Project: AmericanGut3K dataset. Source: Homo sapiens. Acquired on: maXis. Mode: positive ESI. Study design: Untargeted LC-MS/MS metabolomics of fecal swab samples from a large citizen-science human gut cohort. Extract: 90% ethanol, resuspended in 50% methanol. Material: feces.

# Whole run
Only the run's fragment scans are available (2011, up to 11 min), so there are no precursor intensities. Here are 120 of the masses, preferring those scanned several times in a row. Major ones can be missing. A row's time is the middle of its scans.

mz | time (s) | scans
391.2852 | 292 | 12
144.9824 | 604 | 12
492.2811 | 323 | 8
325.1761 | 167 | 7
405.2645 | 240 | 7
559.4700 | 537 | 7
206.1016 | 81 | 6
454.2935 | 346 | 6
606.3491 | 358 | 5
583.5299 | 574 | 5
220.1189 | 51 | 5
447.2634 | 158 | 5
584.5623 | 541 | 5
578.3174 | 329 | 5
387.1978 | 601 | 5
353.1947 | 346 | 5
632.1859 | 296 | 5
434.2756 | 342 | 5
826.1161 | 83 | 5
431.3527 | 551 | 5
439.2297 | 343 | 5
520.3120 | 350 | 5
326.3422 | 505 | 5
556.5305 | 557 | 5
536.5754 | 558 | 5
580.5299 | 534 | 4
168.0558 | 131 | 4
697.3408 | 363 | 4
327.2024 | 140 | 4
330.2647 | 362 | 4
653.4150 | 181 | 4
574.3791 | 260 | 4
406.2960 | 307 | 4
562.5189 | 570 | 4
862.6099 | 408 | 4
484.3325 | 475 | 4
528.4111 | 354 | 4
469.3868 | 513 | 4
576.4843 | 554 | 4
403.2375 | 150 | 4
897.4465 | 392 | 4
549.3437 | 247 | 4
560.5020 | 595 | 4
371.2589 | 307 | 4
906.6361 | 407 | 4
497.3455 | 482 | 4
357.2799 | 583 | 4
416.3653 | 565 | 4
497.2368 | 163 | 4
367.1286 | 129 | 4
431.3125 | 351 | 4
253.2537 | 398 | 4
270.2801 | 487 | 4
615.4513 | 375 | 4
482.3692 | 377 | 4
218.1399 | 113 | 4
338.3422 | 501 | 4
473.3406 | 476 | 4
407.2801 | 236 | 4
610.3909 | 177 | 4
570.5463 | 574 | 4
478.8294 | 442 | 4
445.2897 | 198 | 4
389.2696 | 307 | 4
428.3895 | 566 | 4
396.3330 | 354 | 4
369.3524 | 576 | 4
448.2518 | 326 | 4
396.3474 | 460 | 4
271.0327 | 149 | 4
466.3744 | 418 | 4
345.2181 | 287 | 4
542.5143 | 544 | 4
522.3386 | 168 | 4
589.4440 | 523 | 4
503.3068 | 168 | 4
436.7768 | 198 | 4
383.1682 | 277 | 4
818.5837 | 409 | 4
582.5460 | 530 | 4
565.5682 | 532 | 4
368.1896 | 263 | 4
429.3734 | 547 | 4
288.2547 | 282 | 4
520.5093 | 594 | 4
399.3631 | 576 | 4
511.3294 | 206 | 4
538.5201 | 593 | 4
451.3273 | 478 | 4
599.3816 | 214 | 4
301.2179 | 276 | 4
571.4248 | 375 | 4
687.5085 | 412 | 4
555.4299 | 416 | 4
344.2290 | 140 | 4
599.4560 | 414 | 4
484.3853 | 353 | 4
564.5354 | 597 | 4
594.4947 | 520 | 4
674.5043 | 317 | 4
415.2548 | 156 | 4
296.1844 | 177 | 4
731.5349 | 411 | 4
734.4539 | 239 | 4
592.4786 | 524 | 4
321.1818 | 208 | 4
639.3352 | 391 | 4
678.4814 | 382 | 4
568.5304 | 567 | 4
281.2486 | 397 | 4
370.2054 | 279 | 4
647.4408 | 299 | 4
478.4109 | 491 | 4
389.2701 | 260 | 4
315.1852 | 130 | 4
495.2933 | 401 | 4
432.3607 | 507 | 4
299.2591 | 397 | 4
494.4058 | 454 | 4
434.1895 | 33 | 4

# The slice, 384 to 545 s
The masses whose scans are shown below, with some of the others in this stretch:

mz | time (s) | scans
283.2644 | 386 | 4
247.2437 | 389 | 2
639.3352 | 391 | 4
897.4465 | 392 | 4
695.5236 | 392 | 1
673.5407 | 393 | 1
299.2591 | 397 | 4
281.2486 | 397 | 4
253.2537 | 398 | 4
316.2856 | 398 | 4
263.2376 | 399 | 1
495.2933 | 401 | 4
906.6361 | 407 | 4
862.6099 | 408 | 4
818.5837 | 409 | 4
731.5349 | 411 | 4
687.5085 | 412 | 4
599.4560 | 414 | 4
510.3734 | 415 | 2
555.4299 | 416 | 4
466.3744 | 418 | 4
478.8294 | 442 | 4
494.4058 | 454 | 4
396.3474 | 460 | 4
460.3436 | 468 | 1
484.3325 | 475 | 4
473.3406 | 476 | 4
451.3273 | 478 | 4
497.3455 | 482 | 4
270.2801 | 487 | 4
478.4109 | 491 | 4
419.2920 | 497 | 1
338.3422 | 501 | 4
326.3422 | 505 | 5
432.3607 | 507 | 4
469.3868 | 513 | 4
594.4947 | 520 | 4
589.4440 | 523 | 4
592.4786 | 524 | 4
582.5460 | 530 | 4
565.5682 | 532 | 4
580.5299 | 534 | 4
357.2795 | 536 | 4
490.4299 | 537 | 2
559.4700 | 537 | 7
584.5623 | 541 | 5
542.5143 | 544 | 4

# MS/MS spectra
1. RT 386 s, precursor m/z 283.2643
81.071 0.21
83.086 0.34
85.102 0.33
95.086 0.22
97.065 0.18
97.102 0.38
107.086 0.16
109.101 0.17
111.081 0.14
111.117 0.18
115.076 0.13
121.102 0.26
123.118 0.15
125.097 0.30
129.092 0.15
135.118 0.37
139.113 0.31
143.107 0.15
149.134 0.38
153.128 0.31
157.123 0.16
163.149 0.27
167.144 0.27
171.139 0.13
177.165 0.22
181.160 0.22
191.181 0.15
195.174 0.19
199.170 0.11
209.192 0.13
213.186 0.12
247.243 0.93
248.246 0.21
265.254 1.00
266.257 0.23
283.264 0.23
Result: Composition C18H35O2+; not identified further. Confidence 1.00.
Annotated peaks: 283.264 = C18H35O2+ (precursor); 265.254 = C18H33O+ (loss of H2O); 247.243 = C18H31+ (loss of 2 H2O); 213.186 = C13H25O2+ (loss of C5H10); 209.192 = C14H25O+ (loss of C4H10O); 199.170 = C12H23O2+ (loss of C6H12); 195.174 = C13H23O+ (loss of C5H12O); 181.160 = C12H21O+ (loss of C6H14O); 171.139 = C10H19O2+ (loss of C8H16); 167.144 = C11H19O+ (loss of C7H16O); 157.123 = C9H17O2+ (loss of C9H18); 153.128 = C10H17O+ (loss of C8H18O); 149.134 = C11H17+; 143.107 = C8H15O2+ (loss of C10H20); 139.113 = C9H15O+ (loss of C9H20O); 135.118 = C10H15+; 129.092 = C7H13O2+ (loss of C11H22); 125.097 = C8H13O+ (loss of C10H22O); 123.118 = C9H15+ (loss of C9H20O2); 121.102 = C9H13+; 115.076 = C6H11O2+ (loss of C12H24); 111.117 = C8H15+ (loss of C10H20O2); 111.081 = C7H11O+ (loss of C11H24O); 109.101 = C8H13+ (loss of C10H22O2); 107.086 = C8H11+; 97.102 = C7H13+ (loss of C11H22O2); 97.065 = C6H9O+ (loss of C12H26O); 95.086 = C7H11+ (loss of C11H24O2); 85.102 = C6H13+ (loss of C12H22O2); 83.086 = C6H11+; 81.071 = C6H9+

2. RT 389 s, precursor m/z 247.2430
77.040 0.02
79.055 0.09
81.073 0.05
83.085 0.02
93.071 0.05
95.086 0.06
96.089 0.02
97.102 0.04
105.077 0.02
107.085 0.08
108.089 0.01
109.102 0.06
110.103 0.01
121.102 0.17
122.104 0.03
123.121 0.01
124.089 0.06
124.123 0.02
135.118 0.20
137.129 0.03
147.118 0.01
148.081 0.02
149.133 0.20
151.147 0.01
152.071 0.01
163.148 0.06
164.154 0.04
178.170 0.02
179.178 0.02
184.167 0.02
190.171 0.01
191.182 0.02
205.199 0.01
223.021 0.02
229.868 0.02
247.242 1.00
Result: Composition C18H31+; not identified further. Confidence 1.00.
Annotated peaks: 247.242 = C18H31+ (precursor); 191.182 = C14H23+ (loss of C4H8); 163.148 = C12H19+ (loss of C6H12); 149.133 = C11H17+ (loss of C7H14); 147.118 = C11H15+ (loss of C7H16); 135.118 = C10H15+ (loss of C8H16); 121.102 = C9H13+ (loss of C9H18); 109.102 = C8H13+ (loss of C10H18); 97.102 = C7H13+ (loss of C11H18); 95.086 = C7H11+ (loss of C11H20); 93.071 = C7H9+ (loss of C11H22); 83.085 = C6H11+ (loss of C12H20); 79.055 = C6H7+ (loss of C12H24); 77.040 = C6H5+ (loss of C12H26)

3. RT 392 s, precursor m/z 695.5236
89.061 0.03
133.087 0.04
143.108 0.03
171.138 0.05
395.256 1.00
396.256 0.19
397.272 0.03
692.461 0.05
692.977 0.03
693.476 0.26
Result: Likely formula C42H72O6 ([M+Na]+, ion C42H72NaO6+). This ion alone may not settle the call. Confidence 0.91.
Annotated peaks: 395.256 = C24H36NaO3+; 171.138 = C10H19O2+

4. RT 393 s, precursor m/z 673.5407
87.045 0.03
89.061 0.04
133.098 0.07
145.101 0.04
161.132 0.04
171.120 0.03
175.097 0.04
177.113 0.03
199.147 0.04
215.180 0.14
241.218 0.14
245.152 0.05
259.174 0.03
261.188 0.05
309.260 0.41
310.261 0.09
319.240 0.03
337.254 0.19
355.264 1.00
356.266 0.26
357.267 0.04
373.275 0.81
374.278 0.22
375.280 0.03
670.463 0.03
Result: Comes out with scan 3, and together they fit one molecule, C42H72O6, as [M+Na]+ there and [M+H]+ here. That would make the ion C42H73O6+.
Annotated peaks: 373.275 = C24H37O3+; 355.264 = C24H35O2+; 337.254 = C24H33O+; 309.260 = C23H33+; 241.218 = C15H29O2+; 215.180 = C16H23+; 145.101 = C11H13+

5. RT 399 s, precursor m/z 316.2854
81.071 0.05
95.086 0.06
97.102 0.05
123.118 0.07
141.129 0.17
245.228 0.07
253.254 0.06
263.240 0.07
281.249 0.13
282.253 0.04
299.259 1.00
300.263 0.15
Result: Composition C18H38NO3+; not identified further. Confidence 1.00. Class: Fatty Acyls.
Annotated peaks: 299.259 = C18H35O3+ (loss of NH3); 281.249 = C18H33O2+ (loss of H2O + NH3); 263.240 = C18H31O+ (loss of 2 H2O + NH3); 253.254 = C17H33O+ (loss of CH5NO2); 245.228 = C18H29+; 141.129 = C9H17O+ (loss of C9H21NO2); 123.118 = C9H15+; 97.102 = C7H13+; 95.086 = C7H11+; 81.071 = C6H9+

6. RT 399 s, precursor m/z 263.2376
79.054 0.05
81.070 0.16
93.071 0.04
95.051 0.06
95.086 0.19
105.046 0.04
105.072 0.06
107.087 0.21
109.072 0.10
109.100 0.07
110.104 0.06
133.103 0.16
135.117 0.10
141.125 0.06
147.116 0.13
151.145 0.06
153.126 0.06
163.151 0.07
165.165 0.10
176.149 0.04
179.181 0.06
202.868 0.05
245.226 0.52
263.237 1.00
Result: Composition C18H31O+; not identified further. Confidence 1.00.
Annotated peaks: 263.237 = C18H31O+ (precursor); 245.226 = C18H29+ (loss of H2O); 179.181 = C13H23+ (loss of C5H8O); 165.165 = C12H21+ (loss of C6H10O); 135.117 = C10H15+ (loss of C8H16O); 107.087 = C8H11+ (loss of C10H20O); 105.072 = C8H9+ (loss of C10H22O); 95.086 = C7H11+ (loss of C11H20O); 93.071 = C7H9+ (loss of C11H22O); 81.070 = C6H9+ (loss of C12H22O); 79.054 = C6H7+ (loss of C12H24O)

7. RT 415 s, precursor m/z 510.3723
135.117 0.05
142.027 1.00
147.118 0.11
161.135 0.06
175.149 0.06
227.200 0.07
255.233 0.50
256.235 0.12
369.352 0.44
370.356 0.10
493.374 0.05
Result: [M+H]+ of C29H52NO4P; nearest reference C1(OP(=O)(O)OCCN)CCC2(C)C(=CCC3C2CCC2(C)C(C(C)CCCC(C)C)CCC32)C1, or a close isomer.
Annotated peaks: 369.352 = C27H45+ (loss of C2H8NO4P); 175.149 = C13H19+; 161.135 = C12H17+; 147.118 = C11H15+; 142.027 = C2H9NO4P+; 135.117 = C10H15+

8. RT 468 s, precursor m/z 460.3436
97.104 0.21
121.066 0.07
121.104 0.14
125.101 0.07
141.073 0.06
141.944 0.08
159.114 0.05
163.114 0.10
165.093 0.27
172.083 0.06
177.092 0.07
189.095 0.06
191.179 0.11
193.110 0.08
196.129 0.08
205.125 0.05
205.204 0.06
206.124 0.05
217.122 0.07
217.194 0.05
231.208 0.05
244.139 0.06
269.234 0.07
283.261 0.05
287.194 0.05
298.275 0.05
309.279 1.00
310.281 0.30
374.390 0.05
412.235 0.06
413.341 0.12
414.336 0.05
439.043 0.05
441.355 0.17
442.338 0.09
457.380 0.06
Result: Composition C28H46NO4+; not identified further. Confidence 0.95.
Annotated peaks: 309.279 = C20H37O2+ (loss of C8H9NO2); 298.275 = C18H36NO2+ (loss of C10H10O2); 177.092 = C11H13O2+; 165.093 = C10H13O2+; 121.066 = C8H9O+

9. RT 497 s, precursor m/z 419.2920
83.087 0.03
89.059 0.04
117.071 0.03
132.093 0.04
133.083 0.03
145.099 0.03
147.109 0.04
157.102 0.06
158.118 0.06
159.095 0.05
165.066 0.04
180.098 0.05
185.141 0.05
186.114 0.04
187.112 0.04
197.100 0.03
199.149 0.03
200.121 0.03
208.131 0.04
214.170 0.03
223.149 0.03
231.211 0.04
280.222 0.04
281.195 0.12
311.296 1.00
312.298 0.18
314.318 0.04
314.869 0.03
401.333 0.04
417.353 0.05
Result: By mass alone: 157.102 C12H13+. Candidate ion formulas, none certain: C24H39N2O4+ 0.14. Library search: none.

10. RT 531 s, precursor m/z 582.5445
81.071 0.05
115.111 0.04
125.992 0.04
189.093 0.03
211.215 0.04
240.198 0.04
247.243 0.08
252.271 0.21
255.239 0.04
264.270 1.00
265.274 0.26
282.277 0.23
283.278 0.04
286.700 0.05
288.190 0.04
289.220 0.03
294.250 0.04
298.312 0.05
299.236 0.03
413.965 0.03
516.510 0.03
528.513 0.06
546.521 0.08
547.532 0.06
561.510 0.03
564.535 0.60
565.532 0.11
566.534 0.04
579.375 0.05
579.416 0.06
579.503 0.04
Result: Likely formula C36H71NO4 ([M+H]+, ion C36H72NO4+). Confidence 0.93.
Annotated peaks: 564.535 = C36H70NO3+ (loss of H2O); 298.312 = C19H40NO+; 264.270 = C18H34N+; 252.271 = C17H34N+; 247.243 = C18H31+; 81.071 = C6H9+

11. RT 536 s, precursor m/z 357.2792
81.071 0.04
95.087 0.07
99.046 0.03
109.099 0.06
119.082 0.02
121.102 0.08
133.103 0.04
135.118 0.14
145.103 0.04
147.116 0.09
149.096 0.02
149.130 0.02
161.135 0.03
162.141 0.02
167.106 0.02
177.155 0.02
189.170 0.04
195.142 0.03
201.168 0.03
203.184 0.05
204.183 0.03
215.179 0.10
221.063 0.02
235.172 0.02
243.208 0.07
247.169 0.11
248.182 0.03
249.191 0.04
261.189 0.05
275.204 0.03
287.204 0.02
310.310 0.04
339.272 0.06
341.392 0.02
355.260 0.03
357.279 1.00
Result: Composition C24H37O2+; not identified further.

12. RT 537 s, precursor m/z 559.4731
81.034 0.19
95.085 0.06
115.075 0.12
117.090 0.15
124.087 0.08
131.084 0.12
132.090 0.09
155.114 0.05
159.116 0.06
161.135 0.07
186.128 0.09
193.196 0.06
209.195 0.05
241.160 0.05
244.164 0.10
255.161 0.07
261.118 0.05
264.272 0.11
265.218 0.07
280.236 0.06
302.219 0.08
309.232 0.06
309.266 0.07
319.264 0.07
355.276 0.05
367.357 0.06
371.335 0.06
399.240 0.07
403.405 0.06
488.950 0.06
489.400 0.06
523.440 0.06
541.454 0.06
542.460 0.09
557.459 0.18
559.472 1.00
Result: Ion formula probably C36H63O4+. This scan alone may not settle the call.

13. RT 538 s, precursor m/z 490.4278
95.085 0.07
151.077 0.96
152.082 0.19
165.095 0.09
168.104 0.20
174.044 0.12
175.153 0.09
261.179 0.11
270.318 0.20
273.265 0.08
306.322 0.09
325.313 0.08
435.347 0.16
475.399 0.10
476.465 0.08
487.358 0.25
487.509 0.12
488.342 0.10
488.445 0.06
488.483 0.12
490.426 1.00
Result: Likely formula C31H55NO3 ([M+H]+, ion C31H56NO3+). Confidence 0.81.
Annotated peaks: 490.426 = C31H56NO3+ (precursor); 325.313 = C21H41O2+ (loss of C10H15NO); 270.318 = C18H40N+; 168.104 = C9H14NO2+; 151.077 = C9H11O2+; 95.085 = C7H11+

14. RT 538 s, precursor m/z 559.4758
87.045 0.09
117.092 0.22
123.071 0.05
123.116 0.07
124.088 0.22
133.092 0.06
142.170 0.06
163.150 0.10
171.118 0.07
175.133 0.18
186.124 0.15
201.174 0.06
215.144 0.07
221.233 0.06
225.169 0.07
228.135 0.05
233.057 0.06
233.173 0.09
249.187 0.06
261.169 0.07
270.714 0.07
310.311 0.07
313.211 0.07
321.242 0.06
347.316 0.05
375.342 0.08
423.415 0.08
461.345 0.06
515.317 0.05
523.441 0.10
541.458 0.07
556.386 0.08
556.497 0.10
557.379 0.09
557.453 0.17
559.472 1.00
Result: Ion formula probably C36H63O4+. This scan alone may not settle the call.

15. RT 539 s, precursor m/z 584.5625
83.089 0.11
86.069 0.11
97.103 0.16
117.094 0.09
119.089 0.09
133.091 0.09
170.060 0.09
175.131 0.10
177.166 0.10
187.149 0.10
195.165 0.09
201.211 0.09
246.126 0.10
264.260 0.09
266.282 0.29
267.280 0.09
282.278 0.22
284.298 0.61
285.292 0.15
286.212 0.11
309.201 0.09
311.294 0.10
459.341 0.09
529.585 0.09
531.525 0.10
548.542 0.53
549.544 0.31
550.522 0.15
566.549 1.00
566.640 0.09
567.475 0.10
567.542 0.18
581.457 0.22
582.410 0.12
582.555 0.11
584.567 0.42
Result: Composition C36H74NO4+; not identified further. This scan alone may not settle the call.

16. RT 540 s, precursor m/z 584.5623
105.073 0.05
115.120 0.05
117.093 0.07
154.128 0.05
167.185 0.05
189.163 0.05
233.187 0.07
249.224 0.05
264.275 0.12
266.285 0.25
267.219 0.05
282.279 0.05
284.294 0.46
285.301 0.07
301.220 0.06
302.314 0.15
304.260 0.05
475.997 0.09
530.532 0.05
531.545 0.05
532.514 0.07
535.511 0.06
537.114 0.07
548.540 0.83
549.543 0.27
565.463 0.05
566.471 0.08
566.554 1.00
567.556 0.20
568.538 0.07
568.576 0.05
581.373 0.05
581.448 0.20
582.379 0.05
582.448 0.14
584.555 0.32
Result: A weak lead: Cer 36:0;O3, C36H73NO4, [M+H]+. This scan alone may not settle the call. Confidence 0.54.
Annotated peaks: 566.554 = C36H72NO3+ (loss of H2O); 548.540 = C36H70NO2+ (loss of 2 H2O); 535.511 = C35H67O3+; 532.514 = C35H66NO2+; 530.532 = C36H68NO+ (loss of 3 H2O); 282.279 = C18H36NO+; 266.285 = C18H36N+; 249.224 = C17H29O+

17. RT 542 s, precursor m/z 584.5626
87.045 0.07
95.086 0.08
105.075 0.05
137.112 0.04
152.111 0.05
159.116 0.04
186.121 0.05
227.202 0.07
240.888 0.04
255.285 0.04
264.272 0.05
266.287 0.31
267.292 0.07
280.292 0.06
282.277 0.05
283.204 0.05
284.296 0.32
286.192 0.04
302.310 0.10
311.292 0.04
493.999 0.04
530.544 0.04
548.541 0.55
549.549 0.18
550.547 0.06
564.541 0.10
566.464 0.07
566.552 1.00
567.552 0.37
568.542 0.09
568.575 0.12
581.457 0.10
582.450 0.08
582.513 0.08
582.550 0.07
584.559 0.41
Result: A weak lead: Cer 36:0;O3, C36H73NO4, [M+H]+. Confidence 0.89.
Annotated peaks: 584.559 = C36H74NO4+ (precursor); 566.552 = C36H72NO3+ (loss of H2O); 548.541 = C36H70NO2+ (loss of 2 H2O); 284.296 = C18H38NO+; 266.287 = C18H36N+; 264.272 = C18H34N+; 227.202 = C14H27O2+; 95.086 = C7H11+; 87.045 = C4H7O2+

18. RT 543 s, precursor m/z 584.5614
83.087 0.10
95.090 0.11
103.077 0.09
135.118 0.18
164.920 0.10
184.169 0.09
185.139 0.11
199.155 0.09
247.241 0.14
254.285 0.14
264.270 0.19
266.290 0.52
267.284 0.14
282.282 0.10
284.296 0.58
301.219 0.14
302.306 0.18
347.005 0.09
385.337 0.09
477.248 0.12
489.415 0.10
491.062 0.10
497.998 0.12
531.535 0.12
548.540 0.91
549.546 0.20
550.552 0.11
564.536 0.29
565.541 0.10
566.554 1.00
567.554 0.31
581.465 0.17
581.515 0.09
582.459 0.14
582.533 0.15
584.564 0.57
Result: A weak lead: Cer 36:0;O3, C36H73NO4, [M+H]+. Confidence 0.58.
Annotated peaks: 584.564 = C36H74NO4+ (precursor); 566.554 = C36H72NO3+ (loss of H2O); 548.540 = C36H70NO2+ (loss of 2 H2O); 302.306 = C18H40NO2+; 284.296 = C18H38NO+; 282.282 = C18H36NO+; 264.270 = C18H34N+; 254.285 = C17H36N+; 135.118 = C10H15+; 103.077 = C5H11O2+; 83.087 = C6H11+

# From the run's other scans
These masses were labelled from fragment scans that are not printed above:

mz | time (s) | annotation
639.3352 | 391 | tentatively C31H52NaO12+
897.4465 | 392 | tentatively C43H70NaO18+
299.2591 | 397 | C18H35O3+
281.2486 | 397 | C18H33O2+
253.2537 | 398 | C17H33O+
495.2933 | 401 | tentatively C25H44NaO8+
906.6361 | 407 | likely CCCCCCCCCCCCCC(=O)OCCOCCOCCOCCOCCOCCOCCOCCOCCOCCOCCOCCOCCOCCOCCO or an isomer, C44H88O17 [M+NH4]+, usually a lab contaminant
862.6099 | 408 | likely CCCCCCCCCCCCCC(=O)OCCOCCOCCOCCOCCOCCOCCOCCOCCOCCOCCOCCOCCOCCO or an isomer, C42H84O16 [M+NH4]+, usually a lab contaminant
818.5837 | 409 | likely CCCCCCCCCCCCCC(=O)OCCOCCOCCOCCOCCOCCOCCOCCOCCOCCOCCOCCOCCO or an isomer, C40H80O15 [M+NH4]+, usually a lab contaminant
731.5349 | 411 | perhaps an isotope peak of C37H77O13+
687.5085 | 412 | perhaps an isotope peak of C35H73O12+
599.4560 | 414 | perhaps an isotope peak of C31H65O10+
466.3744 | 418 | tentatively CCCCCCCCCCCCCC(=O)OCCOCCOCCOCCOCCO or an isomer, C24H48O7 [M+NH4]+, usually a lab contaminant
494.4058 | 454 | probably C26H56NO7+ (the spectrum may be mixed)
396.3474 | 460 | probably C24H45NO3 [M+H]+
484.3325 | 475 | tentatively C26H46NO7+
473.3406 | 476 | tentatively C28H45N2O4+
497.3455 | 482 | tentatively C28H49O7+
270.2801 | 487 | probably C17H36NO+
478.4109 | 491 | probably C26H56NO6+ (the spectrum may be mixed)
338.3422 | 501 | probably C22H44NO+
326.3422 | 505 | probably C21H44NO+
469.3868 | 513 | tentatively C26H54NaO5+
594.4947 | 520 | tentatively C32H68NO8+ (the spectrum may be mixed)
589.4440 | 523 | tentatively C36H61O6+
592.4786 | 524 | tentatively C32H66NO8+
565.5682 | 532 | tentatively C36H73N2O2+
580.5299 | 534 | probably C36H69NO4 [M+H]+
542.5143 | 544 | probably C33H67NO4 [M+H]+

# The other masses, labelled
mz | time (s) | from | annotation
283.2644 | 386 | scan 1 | C18H35O2+
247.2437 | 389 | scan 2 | C18H31+
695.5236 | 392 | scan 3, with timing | probably [M+Na]+ of the molecule that gives 673.5407 (C42H72O6)
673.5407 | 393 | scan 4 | probably C42H72O6 [M+H]+
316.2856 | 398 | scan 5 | C18H38NO3+
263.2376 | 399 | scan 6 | C18H31O+
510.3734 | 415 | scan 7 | tentatively CC(C)CCCC(C)C1CCC2C3CC=C4CC(OP(=O)(O)OCCN)CCC4(C)C3CCC12C or an isomer, C29H52NO4P [M+H]+
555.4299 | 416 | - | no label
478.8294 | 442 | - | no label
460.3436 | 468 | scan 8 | C28H46NO4+
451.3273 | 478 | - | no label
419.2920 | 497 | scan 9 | no label
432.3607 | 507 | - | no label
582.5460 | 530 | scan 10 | probably C36H71NO4 [M+H]+
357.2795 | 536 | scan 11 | probably C24H37O2+
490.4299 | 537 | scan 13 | probably C31H55NO3 [M+H]+
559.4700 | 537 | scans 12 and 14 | tentatively C36H63O4+
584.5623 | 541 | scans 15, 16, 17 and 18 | tentatively Cer 36:0;O3, C36H73NO4 [M+H]+

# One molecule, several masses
- At 393 s, 2 masses probably come from one molecule, C42H72O6: 673.5407 [M+H]+ and 695.5236 [M+Na]+.